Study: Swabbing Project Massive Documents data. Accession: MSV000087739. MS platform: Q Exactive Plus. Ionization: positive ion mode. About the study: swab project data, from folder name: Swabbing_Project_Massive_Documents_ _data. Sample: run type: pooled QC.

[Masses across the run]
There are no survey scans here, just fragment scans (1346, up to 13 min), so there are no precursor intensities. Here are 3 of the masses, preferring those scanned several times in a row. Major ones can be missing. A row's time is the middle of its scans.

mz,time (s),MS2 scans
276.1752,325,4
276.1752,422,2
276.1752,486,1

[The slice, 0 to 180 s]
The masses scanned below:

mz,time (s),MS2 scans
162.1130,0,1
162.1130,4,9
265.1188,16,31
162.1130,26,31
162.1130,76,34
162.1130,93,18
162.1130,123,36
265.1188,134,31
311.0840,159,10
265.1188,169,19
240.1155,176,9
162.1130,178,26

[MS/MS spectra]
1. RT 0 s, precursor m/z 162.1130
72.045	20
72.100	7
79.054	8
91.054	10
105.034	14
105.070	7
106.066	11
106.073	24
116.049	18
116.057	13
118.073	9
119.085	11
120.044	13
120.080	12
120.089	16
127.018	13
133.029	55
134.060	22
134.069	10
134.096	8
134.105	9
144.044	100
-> Ion formula probably C7H16NO3+.

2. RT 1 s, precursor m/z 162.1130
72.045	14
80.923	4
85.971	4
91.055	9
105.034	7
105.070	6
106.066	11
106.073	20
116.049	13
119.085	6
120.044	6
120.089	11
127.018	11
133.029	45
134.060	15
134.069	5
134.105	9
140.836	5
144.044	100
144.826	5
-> Ion formula probably C7H16NO3+.

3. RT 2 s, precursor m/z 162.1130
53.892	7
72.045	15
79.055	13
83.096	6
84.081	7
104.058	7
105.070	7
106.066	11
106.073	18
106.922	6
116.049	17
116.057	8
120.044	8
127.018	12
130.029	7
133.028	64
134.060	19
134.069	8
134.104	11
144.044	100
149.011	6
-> Ion formula probably C7H16NO3+.

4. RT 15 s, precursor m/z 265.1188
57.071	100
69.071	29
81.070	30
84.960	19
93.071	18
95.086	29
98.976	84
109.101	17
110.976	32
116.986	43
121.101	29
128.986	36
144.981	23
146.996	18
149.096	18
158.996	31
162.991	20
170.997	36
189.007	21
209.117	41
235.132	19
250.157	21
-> Composition C13H17N2O4+; not identified further. A better scan would help confirm this.
Peak formulas, by exact mass:
- 209.117 = C12H17O3+ loss of CN2O
- 149.096 = C10H13O+
- 121.101 = C9H13+
- 109.101 = C8H13+
- 95.086 = C7H11+
- 93.071 = C7H9+
- 81.070 = C6H9+
- 69.071 = C5H9+
- 57.071 = C4H9+

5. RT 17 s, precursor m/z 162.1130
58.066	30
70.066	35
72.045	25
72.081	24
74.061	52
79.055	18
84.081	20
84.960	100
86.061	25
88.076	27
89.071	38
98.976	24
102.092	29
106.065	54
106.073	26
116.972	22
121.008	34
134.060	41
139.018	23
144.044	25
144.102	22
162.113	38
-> Ion formula probably C7H16NO3+.

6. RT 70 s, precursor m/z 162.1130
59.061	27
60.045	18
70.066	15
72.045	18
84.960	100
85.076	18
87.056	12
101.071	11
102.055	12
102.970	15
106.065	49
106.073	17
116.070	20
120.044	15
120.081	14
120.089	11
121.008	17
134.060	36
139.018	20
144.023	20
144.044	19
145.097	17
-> Composition C7H16NO3+; not identified further.

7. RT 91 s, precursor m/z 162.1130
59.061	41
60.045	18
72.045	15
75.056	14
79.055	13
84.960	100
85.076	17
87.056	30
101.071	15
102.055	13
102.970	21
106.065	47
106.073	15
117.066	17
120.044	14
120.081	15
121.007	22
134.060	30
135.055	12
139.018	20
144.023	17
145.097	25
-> Composition C7H16NO3+; not identified further.

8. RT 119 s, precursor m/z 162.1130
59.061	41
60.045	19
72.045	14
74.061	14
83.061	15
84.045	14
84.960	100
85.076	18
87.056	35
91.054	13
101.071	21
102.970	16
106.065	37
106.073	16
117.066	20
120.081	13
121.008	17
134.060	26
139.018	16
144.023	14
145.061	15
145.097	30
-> Composition C7H16NO3+; not identified further.

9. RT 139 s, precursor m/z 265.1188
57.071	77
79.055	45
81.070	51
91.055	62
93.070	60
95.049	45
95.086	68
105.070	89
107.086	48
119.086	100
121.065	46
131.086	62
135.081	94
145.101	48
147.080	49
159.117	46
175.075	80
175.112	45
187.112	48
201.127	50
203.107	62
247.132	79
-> Ion formula probably C13H17N2O4+. A better scan would help confirm this.
Candidates for C13H16N2O4 [M+H]+, with the chance of each:
- 15% Phenylacetylglutamine, NC(=O)CCC(NC(=O)Cc1ccccc1)C(=O)O
- 85% none of these
Peak formulas, by exact mass:
- 175.112 = C12H15O+ loss of CH2N2O3
- 175.075 = C11H11O2+ loss of C2H6N2O2
- 159.117 = C12H15+
- 147.080 = C10H11O+
- 145.101 = C11H13+
- 135.081 = C9H11O+
- 131.086 = C10H11+
- 121.065 = C8H9O+
- 119.086 = C9H11+
- 107.086 = C8H11+
- 105.070 = C8H9+
- 95.086 = C7H11+
- 95.049 = C6H7O+
- 93.070 = C7H9+
- 91.055 = C7H7+
- 81.070 = C6H9+
- 79.055 = C6H7+
- 57.071 = C4H9+

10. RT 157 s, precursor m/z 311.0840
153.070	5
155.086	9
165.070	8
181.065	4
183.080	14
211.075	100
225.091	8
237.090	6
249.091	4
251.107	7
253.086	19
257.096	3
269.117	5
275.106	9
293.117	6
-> Probably not a sample metabolite as such: calcium adduct ion, CaC16H17NO3+.

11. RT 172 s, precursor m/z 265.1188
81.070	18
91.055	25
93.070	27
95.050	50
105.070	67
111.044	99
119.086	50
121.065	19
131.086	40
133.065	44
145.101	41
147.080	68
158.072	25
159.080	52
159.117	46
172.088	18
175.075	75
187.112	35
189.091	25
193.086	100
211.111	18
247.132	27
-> Composition C13H17N2O4+; not identified further. A better scan would help confirm this.
Peak formulas, by exact mass:
- 193.086 = C11H13O3+ loss of C2H4N2O
- 189.091 = C12H13O2+ loss of CH4N2O2
- 175.075 = C11H11O2+ loss of C2H6N2O2
- 172.088 = C12H12O+•
- 159.117 = C12H15+
- 159.080 = C11H11O+
- 158.072 = C11H10O+•
- 147.080 = C10H11O+
- 145.101 = C11H13+
- 133.065 = C9H9O+
- 131.086 = C10H11+
- 121.065 = C8H9O+
- 119.086 = C9H11+
- 111.044 = C6H7O2+
- 105.070 = C8H9+
- 95.050 = C6H7O+
- 93.070 = C7H9+
- 91.055 = C7H7+
- 81.070 = C6H9+

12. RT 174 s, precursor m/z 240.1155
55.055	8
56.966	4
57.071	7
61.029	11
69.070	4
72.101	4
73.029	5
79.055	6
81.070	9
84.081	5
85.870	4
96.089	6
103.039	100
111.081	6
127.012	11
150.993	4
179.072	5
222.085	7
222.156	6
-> Fragments with one fitting formula: 81.070 C6H9+, 79.055 C6H7+, 57.071 C4H9+, 55.055 C4H7+.

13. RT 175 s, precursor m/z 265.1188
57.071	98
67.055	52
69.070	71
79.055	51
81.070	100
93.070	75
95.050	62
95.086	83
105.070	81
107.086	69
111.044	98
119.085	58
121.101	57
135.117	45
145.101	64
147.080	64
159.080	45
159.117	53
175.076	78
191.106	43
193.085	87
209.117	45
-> Composition C13H17N2O4+; not identified further. A better scan would help confirm this.
Peak formulas, by exact mass:
- 209.117 = C12H17O3+ loss of CN2O
- 193.085 = C11H13O3+ loss of C2H4N2O
- 191.106 = C12H15O2+ loss of CH2N2O2
- 175.076 = C11H11O2+ loss of C2H6N2O2
- 159.117 = C12H15+
- 159.080 = C11H11O+
- 147.080 = C10H11O+
- 145.101 = C11H13+
- 135.117 = C10H15+
- 121.101 = C9H13+
- 119.085 = C9H11+
- 111.044 = C6H7O2+
- 107.086 = C8H11+
- 105.070 = C8H9+
- 95.086 = C7H11+
- 95.050 = C6H7O+
- 93.070 = C7H9+
- 81.070 = C6H9+
- 79.055 = C6H7+
- 69.070 = C5H9+
- 67.055 = C5H7+
- 57.071 = C4H9+

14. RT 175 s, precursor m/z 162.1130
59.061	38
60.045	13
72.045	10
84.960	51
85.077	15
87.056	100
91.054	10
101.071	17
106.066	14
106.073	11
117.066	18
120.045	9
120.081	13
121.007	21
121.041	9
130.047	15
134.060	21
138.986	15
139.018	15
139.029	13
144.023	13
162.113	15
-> Ion formula probably C7H16NO3+. A better scan would help confirm this.

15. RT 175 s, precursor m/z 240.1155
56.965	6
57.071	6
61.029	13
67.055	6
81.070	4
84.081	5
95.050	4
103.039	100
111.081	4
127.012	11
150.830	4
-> Fragments with one fitting formula: 67.055 C5H7+, 57.071 C4H9+.

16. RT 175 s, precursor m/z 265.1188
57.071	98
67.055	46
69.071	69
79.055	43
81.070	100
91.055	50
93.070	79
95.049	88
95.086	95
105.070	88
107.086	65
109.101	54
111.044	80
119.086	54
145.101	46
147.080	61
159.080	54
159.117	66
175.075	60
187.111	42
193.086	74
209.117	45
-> Ion formula probably C13H17N2O4+.
Peak formulas, by exact mass:
- 209.117 = C12H17O3+ loss of CN2O
- 193.086 = C11H13O3+ loss of C2H4N2O
- 175.075 = C11H11O2+ loss of C2H6N2O2
- 159.117 = C12H15+
- 159.080 = C11H11O+
- 147.080 = C10H11O+
- 145.101 = C11H13+
- 119.086 = C9H11+
- 111.044 = C6H7O2+
- 109.101 = C8H13+
- 107.086 = C8H11+
- 105.070 = C8H9+
- 95.086 = C7H11+
- 95.049 = C6H7O+
- 93.070 = C7H9+
- 91.055 = C7H7+
- 81.070 = C6H9+
- 79.055 = C6H7+
- 69.071 = C5H9+
- 67.055 = C5H7+
- 57.071 = C4H9+

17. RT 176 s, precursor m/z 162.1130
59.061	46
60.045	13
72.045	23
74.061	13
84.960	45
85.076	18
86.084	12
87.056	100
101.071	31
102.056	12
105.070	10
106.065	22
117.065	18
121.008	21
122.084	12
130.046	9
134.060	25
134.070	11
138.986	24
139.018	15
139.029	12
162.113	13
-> Ion formula probably C7H16NO3+. A better scan would help confirm this.

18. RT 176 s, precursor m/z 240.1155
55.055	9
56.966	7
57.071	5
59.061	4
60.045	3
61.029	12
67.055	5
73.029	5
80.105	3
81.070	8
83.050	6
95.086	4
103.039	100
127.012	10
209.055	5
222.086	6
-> Fragments with one fitting formula: 81.070 C6H9+, 57.071 C4H9+, 55.055 C4H7+.

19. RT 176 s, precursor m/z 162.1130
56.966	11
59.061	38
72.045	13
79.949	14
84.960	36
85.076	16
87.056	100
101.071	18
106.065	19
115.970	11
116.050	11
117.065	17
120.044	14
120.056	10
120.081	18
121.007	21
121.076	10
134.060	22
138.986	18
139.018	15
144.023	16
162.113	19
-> Ion formula probably C7H16NO3+. A better scan would help confirm this.

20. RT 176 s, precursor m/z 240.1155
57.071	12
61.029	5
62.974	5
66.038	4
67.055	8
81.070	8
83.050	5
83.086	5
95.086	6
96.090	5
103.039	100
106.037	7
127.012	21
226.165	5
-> Fragments with one fitting formula: 95.086 C7H11+, 83.086 C6H11+, 81.070 C6H9+, 67.055 C5H7+, 57.071 C4H9+.

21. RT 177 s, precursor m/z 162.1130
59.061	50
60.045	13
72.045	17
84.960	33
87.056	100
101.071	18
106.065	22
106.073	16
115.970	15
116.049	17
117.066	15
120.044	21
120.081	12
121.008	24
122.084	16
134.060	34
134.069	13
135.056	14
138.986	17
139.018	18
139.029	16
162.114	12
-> Ion formula probably C7H16NO3+. A better scan would help confirm this.

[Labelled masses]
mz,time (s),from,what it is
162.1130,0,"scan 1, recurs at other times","tentatively C7H16NO3+ (perhaps background, or a peak's tail)"
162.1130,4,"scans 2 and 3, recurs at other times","tentatively C7H16NO3+ (perhaps background, or a peak's tail)"
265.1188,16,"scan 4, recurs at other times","probably C13H17N2O4+ (perhaps background, or a peak's tail)"
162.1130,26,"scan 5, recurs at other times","tentatively C7H16NO3+ (perhaps background, or a peak's tail)"
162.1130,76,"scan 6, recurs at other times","probably C7H16NO3+ (perhaps background, or a peak's tail)"
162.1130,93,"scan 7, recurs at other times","probably C7H16NO3+ (perhaps background, or a peak's tail)"
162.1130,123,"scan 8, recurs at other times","probably C7H16NO3+ (perhaps background, or a peak's tail)"
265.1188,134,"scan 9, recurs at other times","tentatively C13H17N2O4+ (perhaps background, or a peak's tail)"
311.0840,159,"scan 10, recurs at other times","probably a calcium adduct ion (perhaps background, or a peak's tail)"
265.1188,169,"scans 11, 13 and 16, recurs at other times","probably C13H17N2O4+ (perhaps background, or a peak's tail)"
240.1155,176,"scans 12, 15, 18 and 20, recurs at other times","unknown (perhaps background, or a peak's tail)"
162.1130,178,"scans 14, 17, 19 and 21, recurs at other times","tentatively C7H16NO3+ (perhaps background, or a peak's tail)"